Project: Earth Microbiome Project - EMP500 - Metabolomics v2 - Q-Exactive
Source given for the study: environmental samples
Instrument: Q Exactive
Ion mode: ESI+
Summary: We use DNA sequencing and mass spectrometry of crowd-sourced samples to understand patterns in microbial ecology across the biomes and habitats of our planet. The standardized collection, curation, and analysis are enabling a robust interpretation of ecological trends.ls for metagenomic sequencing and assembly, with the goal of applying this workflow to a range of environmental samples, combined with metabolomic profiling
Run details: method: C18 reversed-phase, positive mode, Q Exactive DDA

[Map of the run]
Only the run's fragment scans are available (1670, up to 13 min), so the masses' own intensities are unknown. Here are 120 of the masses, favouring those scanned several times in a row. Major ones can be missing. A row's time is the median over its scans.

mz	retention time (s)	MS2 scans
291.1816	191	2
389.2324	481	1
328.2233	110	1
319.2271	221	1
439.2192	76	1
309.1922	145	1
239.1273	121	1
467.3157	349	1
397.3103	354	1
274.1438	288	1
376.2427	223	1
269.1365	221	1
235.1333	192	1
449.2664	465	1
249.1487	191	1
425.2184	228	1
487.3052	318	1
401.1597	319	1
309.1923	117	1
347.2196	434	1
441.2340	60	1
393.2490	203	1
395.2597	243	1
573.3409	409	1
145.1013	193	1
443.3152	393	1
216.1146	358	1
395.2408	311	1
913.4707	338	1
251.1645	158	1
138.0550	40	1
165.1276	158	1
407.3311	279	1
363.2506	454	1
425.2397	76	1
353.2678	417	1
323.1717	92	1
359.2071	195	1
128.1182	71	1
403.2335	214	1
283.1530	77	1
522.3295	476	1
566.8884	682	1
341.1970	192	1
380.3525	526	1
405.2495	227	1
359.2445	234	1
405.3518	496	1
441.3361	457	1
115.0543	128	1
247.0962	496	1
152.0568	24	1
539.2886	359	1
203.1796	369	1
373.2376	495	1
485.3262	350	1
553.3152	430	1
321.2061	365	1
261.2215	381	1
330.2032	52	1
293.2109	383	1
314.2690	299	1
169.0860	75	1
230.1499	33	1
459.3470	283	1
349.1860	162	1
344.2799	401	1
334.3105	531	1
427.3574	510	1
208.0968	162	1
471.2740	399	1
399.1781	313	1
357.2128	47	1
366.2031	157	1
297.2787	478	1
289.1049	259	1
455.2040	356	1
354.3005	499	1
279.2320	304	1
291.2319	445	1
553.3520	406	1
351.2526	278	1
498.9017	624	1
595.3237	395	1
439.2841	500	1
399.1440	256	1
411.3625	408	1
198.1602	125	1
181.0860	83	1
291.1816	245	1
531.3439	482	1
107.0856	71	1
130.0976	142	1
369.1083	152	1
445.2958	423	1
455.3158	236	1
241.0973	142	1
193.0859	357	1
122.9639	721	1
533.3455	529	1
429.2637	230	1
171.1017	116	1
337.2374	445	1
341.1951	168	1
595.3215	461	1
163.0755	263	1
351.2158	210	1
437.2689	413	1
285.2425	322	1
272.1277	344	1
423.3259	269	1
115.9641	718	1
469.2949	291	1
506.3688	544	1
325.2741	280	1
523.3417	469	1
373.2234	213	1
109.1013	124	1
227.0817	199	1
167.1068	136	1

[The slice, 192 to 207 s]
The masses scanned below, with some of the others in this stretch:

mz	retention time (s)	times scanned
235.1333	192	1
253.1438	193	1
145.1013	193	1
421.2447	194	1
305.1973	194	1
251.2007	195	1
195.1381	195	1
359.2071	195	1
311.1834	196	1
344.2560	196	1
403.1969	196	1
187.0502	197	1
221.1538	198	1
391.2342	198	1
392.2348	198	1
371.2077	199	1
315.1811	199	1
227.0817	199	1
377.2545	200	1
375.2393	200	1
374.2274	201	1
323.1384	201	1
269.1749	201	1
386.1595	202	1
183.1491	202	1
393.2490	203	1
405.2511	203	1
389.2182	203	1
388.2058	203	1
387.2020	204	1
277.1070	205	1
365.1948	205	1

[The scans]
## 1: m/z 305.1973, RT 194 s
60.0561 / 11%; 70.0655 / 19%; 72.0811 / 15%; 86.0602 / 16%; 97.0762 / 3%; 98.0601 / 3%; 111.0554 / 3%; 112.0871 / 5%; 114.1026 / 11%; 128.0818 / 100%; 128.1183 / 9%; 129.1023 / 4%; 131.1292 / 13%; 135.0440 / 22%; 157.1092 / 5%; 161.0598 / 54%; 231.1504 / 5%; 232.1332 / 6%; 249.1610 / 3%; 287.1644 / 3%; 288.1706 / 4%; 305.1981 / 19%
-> Ion formula probably C16H25N4O2+. Estimated probability 0.77.
Assigned peaks:
- 70.0655 C4H8N+
- 72.0811 C4H10N+
- 86.0602 C4H8NO+
- 112.0871 C5H10N3+ loss of C11H15NO2
- 114.1026 C5H12N3+ loss of C11H13NO2
- 128.0818 C5H10N3O+ loss of C11H15NO
- 128.1183 C6H14N3+ loss of C10H11NO2
- 129.1023 C6H13N2O+ loss of C10H12N2O
- 131.1292 C5H15N4+ loss of C11H10O2
- 135.0440 C8H7O2+ loss of C8H18N4
- 157.1092 C6H13N4O+ loss of C10H12O
- 161.0598 C10H9O2+ loss of C6H16N4
- 232.1332 C14H18NO2+ loss of C2H7N3
- 305.1981 C16H25N4O2+ precursor

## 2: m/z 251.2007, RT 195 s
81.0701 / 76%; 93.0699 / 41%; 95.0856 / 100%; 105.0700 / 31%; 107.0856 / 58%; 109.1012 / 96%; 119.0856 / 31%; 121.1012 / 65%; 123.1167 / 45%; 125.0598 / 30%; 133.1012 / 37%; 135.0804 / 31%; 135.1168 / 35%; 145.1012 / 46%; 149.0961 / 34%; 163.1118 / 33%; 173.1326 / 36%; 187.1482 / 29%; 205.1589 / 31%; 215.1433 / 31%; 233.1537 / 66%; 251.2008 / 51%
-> Composition C16H27O2+; not identified further. Estimated probability 1.00.
Assigned peaks:
- 81.0701 C6H9+ loss of C10H18O2
- 93.0699 C7H9+ loss of C9H18O2
- 95.0856 C7H11+ loss of C9H16O2
- 105.0700 C8H9+ loss of C8H18O2
- 107.0856 C8H11+ loss of C8H16O2
- 109.1012 C8H13+ loss of C8H14O2
- 119.0856 C9H11+ loss of C7H16O2
- 125.0598 C7H9O2+ loss of C9H18
- 135.0804 C9H11O+ loss of C7H16O
- 149.0961 C10H13O+ loss of C6H14O
- 163.1118 C11H15O+ loss of C5H12O
- 173.1326 C13H17+
- 187.1482 C14H19+
- 205.1589 C14H21O+ loss of C2H6O
- 251.2008 C16H27O2+ precursor

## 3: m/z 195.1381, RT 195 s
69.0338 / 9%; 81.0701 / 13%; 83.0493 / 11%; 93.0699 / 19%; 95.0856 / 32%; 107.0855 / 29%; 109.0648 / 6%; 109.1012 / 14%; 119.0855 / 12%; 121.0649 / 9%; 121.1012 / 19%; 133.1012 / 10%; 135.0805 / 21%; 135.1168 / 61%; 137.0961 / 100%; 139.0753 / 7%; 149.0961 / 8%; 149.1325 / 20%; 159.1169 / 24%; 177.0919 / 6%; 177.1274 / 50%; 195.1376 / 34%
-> Composition C12H19O2+; not identified further. Estimated probability 1.00.
Assigned peaks:
- 69.0338 C4H5O+ loss of C8H14O
- 81.0701 C6H9+ loss of C6H10O2
- 83.0493 C5H7O+ loss of C7H12O
- 93.0699 C7H9+ loss of C5H10O2
- 95.0856 C7H11+ loss of C5H8O2
- 107.0855 C8H11+ loss of C4H8O2
- 109.0648 C7H9O+ loss of C5H10O
- 109.1012 C8H13+ loss of C4H6O2
- 119.0855 C9H11+ loss of C3H8O2
- 121.0649 C8H9O+ loss of C4H10O
- 135.0805 C9H11O+ loss of C3H8O
- 137.0961 C9H13O+ loss of C3H6O
- 139.0753 C8H11O2+ loss of C4H8
- 149.0961 C10H13O+ loss of C2H6O
- 149.1325 C11H17+ loss of CH2O2
- 159.1169 C12H15+ loss of 2 H2O
- 177.1274 C12H17O+ loss of H2O
- 195.1376 C12H19O2+ precursor

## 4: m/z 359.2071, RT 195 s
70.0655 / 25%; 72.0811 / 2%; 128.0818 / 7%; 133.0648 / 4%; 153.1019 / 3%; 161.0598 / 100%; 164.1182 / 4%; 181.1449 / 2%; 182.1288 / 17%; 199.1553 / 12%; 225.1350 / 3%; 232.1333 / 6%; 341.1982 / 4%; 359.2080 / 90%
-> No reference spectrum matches. Candidate ion formulas, none certain: C19H27N4O3+, score 0.59. If right, neutral C19H26N4O3, [M+H]+. Under C19H27N4O3+: fragment formulas: 341.1982 C19H25N4O2+, 232.1333 C14H18NO2+, 199.1553 C9H19N4O+, 182.1288 C9H16N3O+, 164.1182 C9H14N3+, 161.0598 C10H9O2+, 133.0648 C9H9O+, 128.0818 C5H10N3O+, 70.0655 C4H8N+.

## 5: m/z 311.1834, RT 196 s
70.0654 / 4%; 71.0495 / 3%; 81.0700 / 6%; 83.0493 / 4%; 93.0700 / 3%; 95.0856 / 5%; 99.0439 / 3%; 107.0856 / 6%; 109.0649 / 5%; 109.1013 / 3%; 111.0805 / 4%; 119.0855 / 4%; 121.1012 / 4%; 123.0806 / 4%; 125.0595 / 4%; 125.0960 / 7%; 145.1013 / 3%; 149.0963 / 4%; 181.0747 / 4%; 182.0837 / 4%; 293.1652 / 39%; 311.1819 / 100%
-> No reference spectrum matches. No formula scored well. By mass alone: 145.1013 C11H13+, 125.0960 C8H13O+, 125.0595 C7H9O2+, 119.0855 C9H11+, 111.0805 C7H11O+, 109.1013 C8H13+, 109.0649 C7H9O+, 107.0856 C8H11+, 99.0439 C5H7O2+, 95.0856 C7H11+, 93.0700 C7H9+, 83.0493 C5H7O+, 81.0700 C6H9+, 71.0495 C4H7O+, 70.0654 C4H8N+.

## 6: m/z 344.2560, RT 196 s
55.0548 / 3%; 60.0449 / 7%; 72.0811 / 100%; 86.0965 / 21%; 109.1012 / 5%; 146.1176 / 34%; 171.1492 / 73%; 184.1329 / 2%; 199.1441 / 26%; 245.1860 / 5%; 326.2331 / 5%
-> Ion C17H34N3O4+, likely [M+H]+ of C17H33N3O4; structure open. Estimated probability 0.99. Likely class: Polypeptides.
Assigned peaks:
- 60.0449 C2H6NO+
- 72.0811 C4H10N+
- 86.0965 C5H12N+
- 109.1012 C8H13+
- 146.1176 C7H16NO2+ loss of C10H18N2O2
- 171.1492 C9H19N2O+ loss of C8H15NO3
- 199.1441 C10H19N2O2+ loss of C7H15NO2
- 245.1860 C12H25N2O3+ loss of C5H9NO
Candidates for C17H33N3O4 [M+H]+, with the chance of each:
- CCC(C)C(NC(=O)C(NC(=O)C(N)C(C)C)C(C)C)C(=O)OC (in silico): 10%
- something else: 90%

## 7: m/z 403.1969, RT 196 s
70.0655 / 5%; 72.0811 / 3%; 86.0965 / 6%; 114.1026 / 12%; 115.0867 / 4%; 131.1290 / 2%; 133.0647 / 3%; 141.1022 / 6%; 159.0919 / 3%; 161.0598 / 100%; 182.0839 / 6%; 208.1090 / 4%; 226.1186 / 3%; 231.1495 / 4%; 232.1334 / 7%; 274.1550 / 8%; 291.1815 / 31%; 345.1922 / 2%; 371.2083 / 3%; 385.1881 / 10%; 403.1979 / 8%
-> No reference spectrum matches. Candidate ion formulas, none certain: C20H27N4O5+, score 0.21. By mass alone: 141.1022 C7H13N2O+, 114.1026 C5H12N3+, 86.0965 C5H12N+, 70.0655 C4H8N+.

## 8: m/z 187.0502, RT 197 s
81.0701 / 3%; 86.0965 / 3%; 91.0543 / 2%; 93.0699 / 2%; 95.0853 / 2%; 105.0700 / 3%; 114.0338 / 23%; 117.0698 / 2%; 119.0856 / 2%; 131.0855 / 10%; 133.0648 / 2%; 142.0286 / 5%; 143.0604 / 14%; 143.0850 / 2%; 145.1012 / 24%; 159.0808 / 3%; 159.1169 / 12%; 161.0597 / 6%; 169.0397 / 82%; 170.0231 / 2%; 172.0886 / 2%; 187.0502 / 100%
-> Ion C10H7N2O2+, likely [M+H]+ of C10H6N2O2; structure open. Estimated probability 0.82.
Assigned peaks:
- 143.0604 C9H7N2+ loss of CO2
- 187.0502 C10H7N2O2+ precursor

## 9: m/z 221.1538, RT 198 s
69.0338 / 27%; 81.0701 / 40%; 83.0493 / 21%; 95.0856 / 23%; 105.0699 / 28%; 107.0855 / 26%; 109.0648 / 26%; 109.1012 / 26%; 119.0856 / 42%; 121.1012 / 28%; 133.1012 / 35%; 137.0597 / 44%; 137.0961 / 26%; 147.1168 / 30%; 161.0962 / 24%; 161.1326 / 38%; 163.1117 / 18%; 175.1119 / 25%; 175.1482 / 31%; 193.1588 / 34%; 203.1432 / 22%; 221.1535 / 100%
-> Composition C14H21O2+; not identified further. Estimated probability 1.00.
Assigned peaks:
- 69.0338 C4H5O+ loss of C10H16O
- 81.0701 C6H9+ loss of C8H12O2
- 83.0493 C5H7O+ loss of C9H14O
- 95.0856 C7H11+ loss of C7H10O2
- 105.0699 C8H9+ loss of C6H12O2
- 107.0855 C8H11+ loss of C6H10O2
- 109.0648 C7H9O+ loss of C7H12O
- 109.1012 C8H13+ loss of C6H8O2
- 119.0856 C9H11+ loss of C5H10O2
- 137.0597 C8H9O2+ loss of C6H12
- 137.0961 C9H13O+ loss of C5H8O
- 161.0962 C11H13O+ loss of C3H8O
- 161.1326 C12H17+ loss of C2H4O2
- 163.1117 C11H15O+ loss of C3H6O
- 175.1119 C12H15O+ loss of C2H6O
- 175.1482 C13H19+ loss of CH2O2
- 193.1588 C13H21O+ loss of CO
- 203.1432 C14H19O+ loss of H2O
- 221.1535 C14H21O2+ precursor

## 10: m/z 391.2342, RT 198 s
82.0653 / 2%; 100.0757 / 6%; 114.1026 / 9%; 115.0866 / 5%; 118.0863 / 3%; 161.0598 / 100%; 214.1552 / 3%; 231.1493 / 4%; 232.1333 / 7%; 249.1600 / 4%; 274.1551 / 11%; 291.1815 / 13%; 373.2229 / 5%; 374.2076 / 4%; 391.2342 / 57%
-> Ion C20H31N4O4+, likely [M+H]+ of C20H30N4O4; structure open. Estimated probability 0.91.
Assigned peaks:
- 100.0757 C5H10NO+
- 114.1026 C5H12N3+
- 115.0866 C5H11N2O+
- 161.0598 C10H9O2+
- 231.1493 C14H19N2O+ loss of C6H12N2O3
- 232.1333 C14H18NO2+ loss of C6H13N3O2
- 249.1600 C14H21N2O2+ loss of C6H10N2O2
- 274.1551 C15H20N3O2+ loss of C5H11NO2
- 291.1815 C15H23N4O2+ loss of C5H8O2
- 373.2229 C20H29N4O3+ loss of H2O
- 391.2342 C20H31N4O4+ precursor
Candidates for C20H30N4O4 [M+H]+, with the chance of each:
- COc1ccc(C=CC(=O)NCCCCNC(=N)NCC2OC2(C)CO)cc1 (in silico): 15%
- something else: 85%

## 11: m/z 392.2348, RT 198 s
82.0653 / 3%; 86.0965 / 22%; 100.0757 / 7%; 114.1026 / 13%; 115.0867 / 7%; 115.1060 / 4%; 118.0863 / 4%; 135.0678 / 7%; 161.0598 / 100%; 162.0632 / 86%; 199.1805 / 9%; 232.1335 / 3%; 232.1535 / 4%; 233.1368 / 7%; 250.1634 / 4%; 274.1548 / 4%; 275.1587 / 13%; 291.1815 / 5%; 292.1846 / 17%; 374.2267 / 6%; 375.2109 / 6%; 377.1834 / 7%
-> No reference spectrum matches. No formula scored well. By mass alone: 115.0867 C5H11N2O+, 114.1026 C5H12N3+, 100.0757 C5H10NO+, 86.0965 C5H12N+. Often a marker: 86.0965 (leucine or isoleucine immonium); isomers are possible.

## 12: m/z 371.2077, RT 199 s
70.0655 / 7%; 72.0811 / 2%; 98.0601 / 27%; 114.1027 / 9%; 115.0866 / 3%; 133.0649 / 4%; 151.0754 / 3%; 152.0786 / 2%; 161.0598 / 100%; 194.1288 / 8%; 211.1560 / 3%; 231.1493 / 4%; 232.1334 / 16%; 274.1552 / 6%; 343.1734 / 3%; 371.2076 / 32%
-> Ion C20H27N4O3+, likely [M+H]+ of C20H26N4O3; structure open. Estimated probability 0.86. Likely class: Cinnamic acids and derivatives.
Assigned peaks:
- 70.0655 C4H8N+
- 98.0601 C5H8NO+
- 114.1027 C5H12N3+
- 133.0649 C9H9O+
- 161.0598 C10H9O2+
- 194.1288 C10H16N3O+ loss of C10H11NO2
- 231.1493 C14H19N2O+ loss of C6H8N2O2
- 232.1334 C14H18NO2+ loss of C6H9N3O
- 274.1552 C15H20N3O2+ loss of C5H7NO
- 371.2076 C20H27N4O3+ precursor

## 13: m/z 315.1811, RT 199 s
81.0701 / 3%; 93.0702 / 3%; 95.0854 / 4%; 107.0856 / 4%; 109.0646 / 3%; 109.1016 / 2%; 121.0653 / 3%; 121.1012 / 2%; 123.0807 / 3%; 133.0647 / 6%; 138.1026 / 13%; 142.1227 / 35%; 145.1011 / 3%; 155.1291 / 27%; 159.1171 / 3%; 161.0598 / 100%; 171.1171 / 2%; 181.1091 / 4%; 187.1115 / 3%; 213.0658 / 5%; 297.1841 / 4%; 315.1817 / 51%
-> Ion formula probably C16H27O6+. A better scan would help confirm this. Estimated probability 0.77.
Assigned peaks:
- 133.0647 C9H9O+
- 161.0598 C10H9O2+
- 315.1817 C16H27O6+ precursor

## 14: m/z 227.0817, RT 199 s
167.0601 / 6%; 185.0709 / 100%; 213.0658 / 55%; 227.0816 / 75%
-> [M+H]+ of C13H10N2O2; best candidate, uncertain: methyl 9H-pyrido[3,4-b]indole-3-carboxylate, COC(=O)c1cc2c(cn1)[nH]c1ccccc12. Estimated probability 0.63.
Assigned peaks:
- 167.0601 C11H7N2+ loss of C2H4O2
- 185.0709 C11H9N2O+ loss of C2H2O
- 213.0658 C12H9N2O2+ loss of CH2
- 227.0816 C13H11N2O2+ precursor
Candidates for C13H10N2O2 [M+H]+, with the chance of each:
- methyl 9H-pyrido[3,4-b]indole-3-carboxylate, COC(=O)c1cc2c(cn1)[nH]c1ccccc12: 63%
- COC(=O)c1nccc2c1[nH]c1ccccc12: 12%
- something else: 25%

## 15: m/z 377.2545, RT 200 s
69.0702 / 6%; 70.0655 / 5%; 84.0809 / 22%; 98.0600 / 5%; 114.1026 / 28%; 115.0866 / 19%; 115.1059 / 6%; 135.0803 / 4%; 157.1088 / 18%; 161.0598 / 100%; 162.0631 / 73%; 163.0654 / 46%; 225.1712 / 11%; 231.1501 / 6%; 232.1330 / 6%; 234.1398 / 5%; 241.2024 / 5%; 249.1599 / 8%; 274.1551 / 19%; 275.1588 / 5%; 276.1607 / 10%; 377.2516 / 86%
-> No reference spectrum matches. No formula scored well. By mass alone: 157.1088 C6H13N4O+, 115.0866 C5H11N2O+, 114.1026 C5H12N3+, 98.0600 C5H8NO+, 84.0809 C5H10N+, 69.0702 C5H9+. Often a marker: 84.0809 (lysine or pipecolate immonium); isomers are possible.

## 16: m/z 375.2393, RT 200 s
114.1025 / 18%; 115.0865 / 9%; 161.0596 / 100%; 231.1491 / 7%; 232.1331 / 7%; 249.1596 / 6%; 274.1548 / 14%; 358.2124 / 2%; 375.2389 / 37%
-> Ion C20H31N4O3+, likely [M+H]+ of C20H30N4O3; structure open. Estimated probability 0.92. Likely class: Cinnamic acids and derivatives.
Assigned peaks:
- 114.1025 C5H12N3+
- 115.0865 C5H11N2O+
- 161.0596 C10H9O2+
- 231.1491 C14H19N2O+ loss of C6H12N2O2
- 232.1331 C14H18NO2+ loss of C6H13N3O
- 249.1596 C14H21N2O2+ loss of C6H10N2O
- 274.1548 C15H20N3O2+ loss of C5H11NO
- 375.2389 C20H31N4O3+ precursor
Candidates for C20H30N4O3 [M+H]+, with the chance of each:
- COc1ccc(C=CC(=O)NCCCCNC(=N)NCC2OC2(C)C)cc1 (in silico): 12%
- COc1ccc(C=CC(=O)NCCCCNC(=N)NCC=C(C)CO)cc1 (in silico): 3%
- something else: 85%

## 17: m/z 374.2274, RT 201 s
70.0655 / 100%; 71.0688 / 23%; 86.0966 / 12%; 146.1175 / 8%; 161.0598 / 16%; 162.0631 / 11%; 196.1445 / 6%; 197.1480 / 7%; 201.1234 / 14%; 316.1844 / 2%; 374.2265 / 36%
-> Ion C17H32N3O6+, likely [M+H]+ of C17H31N3O6; structure open. A better scan would help confirm this. Estimated probability 0.83.
Assigned peaks:
- 70.0655 C4H8N+
- 86.0966 C5H12N+
- 146.1175 C7H16NO2+
- 161.0598 C10H9O2+
- 196.1445 C10H18N3O+ loss of C7H14O5
- 201.1234 C9H17N2O3+ loss of C8H15NO3
- 374.2265 C17H32N3O6+ precursor

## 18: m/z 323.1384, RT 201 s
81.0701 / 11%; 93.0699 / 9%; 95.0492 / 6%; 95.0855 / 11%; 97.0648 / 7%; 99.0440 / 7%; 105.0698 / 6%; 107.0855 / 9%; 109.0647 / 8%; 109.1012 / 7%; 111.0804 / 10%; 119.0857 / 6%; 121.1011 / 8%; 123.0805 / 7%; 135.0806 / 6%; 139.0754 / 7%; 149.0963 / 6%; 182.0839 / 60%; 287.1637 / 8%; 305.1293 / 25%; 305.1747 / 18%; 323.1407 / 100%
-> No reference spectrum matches. No formula scored well. By mass alone: 149.0963 C10H13O+, 139.0754 C8H11O2+, 135.0806 C9H11O+, 123.0805 C8H11O+, 119.0857 C9H11+, 111.0804 C7H11O+, 109.1012 C8H13+, 109.0647 C7H9O+, 107.0855 C8H11+, 105.0698 C8H9+, 99.0440 C5H7O2+, 97.0648 C6H9O+, 95.0855 C7H11+, 95.0492 C6H7O+, 93.0699 C7H9+, 81.0701 C6H9+.

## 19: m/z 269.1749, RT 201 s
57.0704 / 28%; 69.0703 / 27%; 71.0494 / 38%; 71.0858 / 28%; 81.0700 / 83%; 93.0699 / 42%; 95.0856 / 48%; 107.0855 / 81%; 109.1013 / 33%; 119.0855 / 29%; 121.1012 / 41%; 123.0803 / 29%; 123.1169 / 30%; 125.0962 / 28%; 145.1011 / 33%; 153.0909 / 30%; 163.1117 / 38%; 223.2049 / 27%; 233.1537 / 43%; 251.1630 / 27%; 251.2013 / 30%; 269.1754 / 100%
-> Composition C15H25O4+; not identified further. Estimated probability 1.00.
Assigned peaks:
- 57.0704 C4H9+
- 69.0703 C5H9+
- 71.0494 C4H7O+ loss of C11H18O3
- 71.0858 C5H11+ loss of C10H14O4
- 81.0700 C6H9+ loss of C9H16O4
- 93.0699 C7H9+ loss of C8H16O4
- 95.0856 C7H11+ loss of C8H14O4
- 107.0855 C8H11+ loss of C7H14O4
- 109.1013 C8H13+ loss of C7H12O4
- 119.0855 C9H11+ loss of C6H14O4
- 123.0803 C8H11O+ loss of C7H14O3
- 125.0962 C8H13O+ loss of C7H12O3
- 145.1011 C11H13+
- 153.0909 C9H13O2+ loss of C6H12O2
- 163.1117 C11H15O+ loss of C4H10O3
- 233.1537 C15H21O2+ loss of 2 H2O
- 269.1754 C15H25O4+ precursor

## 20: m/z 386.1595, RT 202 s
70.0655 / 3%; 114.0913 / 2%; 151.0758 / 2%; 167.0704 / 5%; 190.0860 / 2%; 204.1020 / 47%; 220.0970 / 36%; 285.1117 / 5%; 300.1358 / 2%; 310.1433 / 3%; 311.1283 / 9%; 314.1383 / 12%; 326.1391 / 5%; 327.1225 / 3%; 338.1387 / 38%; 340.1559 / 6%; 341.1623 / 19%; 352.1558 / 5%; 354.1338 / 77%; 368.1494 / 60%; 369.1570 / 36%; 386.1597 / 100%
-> Composition C21H24NO6+; not identified further. Estimated probability 0.99.
Assigned peaks:
- 70.0655 C4H8N+
- 167.0704 C9H11O3+
- 204.1020 C12H14NO2+ loss of C9H10O4
- 220.0970 C12H14NO3+ loss of C9H10O3
- 285.1117 C17H17O4+ loss of C4H7NO2
- 310.1433 C19H20NO3+ loss of C2H4O3
- 311.1283 C19H19O4+ loss of C2H5NO2
- 314.1383 C18H20NO4+ loss of C3H4O2
- 326.1391 C19H20NO4+ loss of C2H4O2
- 338.1387 C20H20NO4+ loss of CH4O2
- 341.1623 C20H23NO4+•
- 354.1338 C20H20NO5+ loss of CH4O
- 368.1494 C21H22NO5+ loss of H2O
- 369.1570 C21H23NO5+•
- 386.1597 C21H24NO6+ precursor

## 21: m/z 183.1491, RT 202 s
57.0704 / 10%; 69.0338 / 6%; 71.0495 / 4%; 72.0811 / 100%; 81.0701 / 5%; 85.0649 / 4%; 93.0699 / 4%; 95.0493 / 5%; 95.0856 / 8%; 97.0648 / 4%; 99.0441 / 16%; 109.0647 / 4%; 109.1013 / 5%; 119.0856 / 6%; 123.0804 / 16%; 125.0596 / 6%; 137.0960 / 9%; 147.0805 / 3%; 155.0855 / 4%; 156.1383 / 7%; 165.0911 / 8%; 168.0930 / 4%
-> Ion C10H19N2O+, likely [M+H]+ of C10H18N2O; structure open. Estimated probability 0.94.
Assigned peaks:
- 57.0704 C4H9+ loss of C6H10N2O
- 69.0338 C4H5O+ loss of C6H14N2
- 72.0811 C4H10N+ loss of C6H9NO
- 81.0701 C6H9+ loss of C4H10N2O
- 85.0649 C5H9O+ loss of C5H10N2
- 93.0699 C7H9+ loss of C3H10N2O
- 95.0493 C6H7O+ loss of C4H12N2
- 95.0856 C7H11+ loss of C3H8N2O
- 109.1013 C8H13+ loss of C2H6N2O
- 119.0856 C9H11+
- 123.0804 C8H11O+ loss of C2H8N2
- 137.0960 C9H13O+ loss of CH6N2
- 156.1383 C9H18NO+ loss of HCN

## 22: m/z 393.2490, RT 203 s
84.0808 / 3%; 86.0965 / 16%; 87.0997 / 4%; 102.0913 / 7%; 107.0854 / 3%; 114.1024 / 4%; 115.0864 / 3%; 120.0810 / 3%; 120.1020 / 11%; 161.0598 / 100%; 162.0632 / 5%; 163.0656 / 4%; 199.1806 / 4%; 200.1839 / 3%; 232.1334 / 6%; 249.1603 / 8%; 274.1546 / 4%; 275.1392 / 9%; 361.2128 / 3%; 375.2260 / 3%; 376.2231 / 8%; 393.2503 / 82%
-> Ion C20H33N4O4+, likely [M+H]+ of C20H32N4O4; structure open. Estimated probability 0.81. Likely class: Cinnamic acids and derivatives.
Assigned peaks:
- 86.0965 C5H12N+
- 102.0913 C5H12NO+
- 120.1020 C5H14NO2+
- 161.0598 C10H9O2+
- 232.1334 C14H18NO2+ loss of C6H15N3O2
- 249.1603 C14H21N2O2+ loss of C6H12N2O2
- 275.1392 C15H19N2O3+ loss of C5H14N2O
- 376.2231 C20H30N3O4+ loss of NH3
- 393.2503 C20H33N4O4+ precursor
Candidates for C20H32N4O4 [M+H]+, with the chance of each:
- COc1ccc(C=CC(=O)NCCCCNC(=N)NCC(O)C(C)(C)O)cc1 (in silico): 15%
- something else: 85%

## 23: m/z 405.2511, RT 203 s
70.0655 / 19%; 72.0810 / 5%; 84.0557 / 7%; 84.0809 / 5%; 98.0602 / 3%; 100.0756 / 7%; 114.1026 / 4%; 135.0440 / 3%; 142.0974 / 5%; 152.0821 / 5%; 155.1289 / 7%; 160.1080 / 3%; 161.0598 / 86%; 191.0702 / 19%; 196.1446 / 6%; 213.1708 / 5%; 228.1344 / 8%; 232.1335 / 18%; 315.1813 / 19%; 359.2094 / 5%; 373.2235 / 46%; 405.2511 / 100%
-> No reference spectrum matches. Candidate ion formulas, none certain: C21H33N4O4+, score 0.38. By mass alone: 155.1289 C7H15N4+, 152.0821 C7H10N3O+, 142.0974 C6H12N3O+, 100.0756 C5H10NO+, 84.0809 C5H10N+, 84.0557 C3H6N3+, 72.0810 C4H10N+, 70.0655 C4H8N+. Often a marker: 70.0655 (proline immonium); isomers are possible.

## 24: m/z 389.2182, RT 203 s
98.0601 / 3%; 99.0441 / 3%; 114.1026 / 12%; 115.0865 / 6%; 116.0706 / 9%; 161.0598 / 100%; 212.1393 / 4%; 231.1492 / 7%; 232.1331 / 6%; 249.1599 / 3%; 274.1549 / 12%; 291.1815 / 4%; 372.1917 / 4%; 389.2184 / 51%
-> Ion C20H29N4O4+, likely [M+H]+ of C20H28N4O4; structure open. Estimated probability 0.84. Likely class: Cinnamic acids and derivatives.
Assigned peaks:
- 114.1026 C5H12N3+
- 115.0865 C5H11N2O+
- 116.0706 C5H10NO2+
- 161.0598 C10H9O2+
- 231.1492 C14H19N2O+ loss of C6H10N2O3
- 232.1331 C14H18NO2+ loss of C6H11N3O2
- 274.1549 C15H20N3O2+ loss of C5H9NO2
- 389.2184 C20H29N4O4+ precursor

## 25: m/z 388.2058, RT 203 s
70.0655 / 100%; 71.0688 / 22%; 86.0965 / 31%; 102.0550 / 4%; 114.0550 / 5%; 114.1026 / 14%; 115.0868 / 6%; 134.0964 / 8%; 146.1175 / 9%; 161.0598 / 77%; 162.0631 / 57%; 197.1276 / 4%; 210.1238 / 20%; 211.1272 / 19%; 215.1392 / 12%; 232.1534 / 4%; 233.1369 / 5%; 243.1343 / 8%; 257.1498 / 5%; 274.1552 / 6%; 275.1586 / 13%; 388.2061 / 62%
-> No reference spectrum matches. No formula scored well. By mass alone: 146.1175 C7H16NO2+, 134.0964 C9H12N+, 115.0868 C5H11N2O+, 114.1026 C5H12N3+, 114.0550 C5H8NO2+, 86.0965 C5H12N+, 70.0655 C4H8N+. Often a marker: 86.0965 (leucine or isoleucine immonium), 70.0655 (proline immonium); isomers are possible.

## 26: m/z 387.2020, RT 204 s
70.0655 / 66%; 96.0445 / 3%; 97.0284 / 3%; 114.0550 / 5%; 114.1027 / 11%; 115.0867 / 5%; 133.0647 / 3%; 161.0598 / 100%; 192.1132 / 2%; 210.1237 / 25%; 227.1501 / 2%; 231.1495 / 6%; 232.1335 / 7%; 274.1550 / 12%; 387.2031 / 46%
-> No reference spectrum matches. Candidate ion formulas, none certain: C20H27N4O4+, score 0.51. If right, neutral C20H26N4O4, [M+H]+. Under C20H27N4O4+: assigned ions: 274.1550 C15H20N3O2+, 232.1335 C14H18NO2+, 231.1495 C14H19N2O+, 210.1237 C10H16N3O2+, 161.0598 C10H9O2+, 115.0867 C5H11N2O+, 114.1027 C5H12N3+, 114.0550 C5H8NO2+, 70.0655 C4H8N+.

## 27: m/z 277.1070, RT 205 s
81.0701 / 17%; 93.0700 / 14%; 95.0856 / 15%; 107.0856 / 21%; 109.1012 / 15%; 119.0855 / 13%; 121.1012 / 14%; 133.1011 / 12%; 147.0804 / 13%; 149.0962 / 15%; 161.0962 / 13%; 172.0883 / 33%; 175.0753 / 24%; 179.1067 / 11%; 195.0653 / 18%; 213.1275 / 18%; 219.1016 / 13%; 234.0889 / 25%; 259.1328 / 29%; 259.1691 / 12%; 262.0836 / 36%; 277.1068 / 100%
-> Composition C15H17O5+; not identified further. Estimated probability 0.98.
Assigned peaks:
- 81.0701 C6H9+ loss of C9H8O5
- 93.0700 C7H9+ loss of C8H8O5
- 95.0856 C7H11+ loss of C8H6O5
- 107.0856 C8H11+ loss of C7H6O5
- 109.1012 C8H13+ loss of C7H4O5
- 119.0855 C9H11+ loss of C6H6O5
- 147.0804 C10H11O+ loss of C5H6O4
- 149.0962 C10H13O+ loss of C5H4O4
- 161.0962 C11H13O+ loss of C4H4O4
- 172.0883 C12H12O+•
- 175.0753 C11H11O2+ loss of C4H6O3
- 179.1067 C11H15O2+ loss of C4H2O3
- 195.0653 C10H11O4+ loss of C5H6O
- 219.1016 C13H15O3+ loss of C2H2O2
- 234.0889 C13H14O4+•
- 262.0836 C14H14O5+•
- 277.1068 C15H17O5+ precursor

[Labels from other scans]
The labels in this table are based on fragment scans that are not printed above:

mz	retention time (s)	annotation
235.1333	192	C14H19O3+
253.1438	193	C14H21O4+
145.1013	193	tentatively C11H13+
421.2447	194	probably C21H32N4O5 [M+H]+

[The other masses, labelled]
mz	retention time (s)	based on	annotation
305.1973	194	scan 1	tentatively C16H25N4O2+
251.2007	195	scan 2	C16H27O2+
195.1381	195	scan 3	C12H19O2+
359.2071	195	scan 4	unknown
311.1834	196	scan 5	unknown
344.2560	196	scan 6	probably C17H33N3O4 [M+H]+
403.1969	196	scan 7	unknown
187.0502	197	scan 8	probably C10H6N2O2 [M+H]+
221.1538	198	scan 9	C14H21O2+
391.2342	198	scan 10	probably C20H30N4O4 [M+H]+
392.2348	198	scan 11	unknown
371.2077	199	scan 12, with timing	probably [M+H-H2O]+ of the molecule that gives 389.2182 (C20H28N4O4)
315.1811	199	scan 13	tentatively C16H27O6+
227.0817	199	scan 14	tentatively methyl 9H-pyrido[3,4-b]indole-3-carboxylate, C13H10N2O2 [M+H]+
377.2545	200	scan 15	unknown
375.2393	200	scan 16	probably C20H30N4O3 [M+H]+
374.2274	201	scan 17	probably C17H31N3O6 [M+H]+
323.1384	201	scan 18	unknown
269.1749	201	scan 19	C15H25O4+
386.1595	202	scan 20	C21H24NO6+
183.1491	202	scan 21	probably C10H18N2O [M+H]+
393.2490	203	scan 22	probably C20H32N4O4 [M+H]+
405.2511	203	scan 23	unknown
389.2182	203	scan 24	probably C20H28N4O4 [M+H]+
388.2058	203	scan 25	unknown
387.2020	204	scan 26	unknown
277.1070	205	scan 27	C15H17O5+
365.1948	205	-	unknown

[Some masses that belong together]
- At 203 s, 2 masses probably come from one molecule, C20H28N4O4: 389.2182 [M+H]+ and 371.2077 [M+H-H2O]+.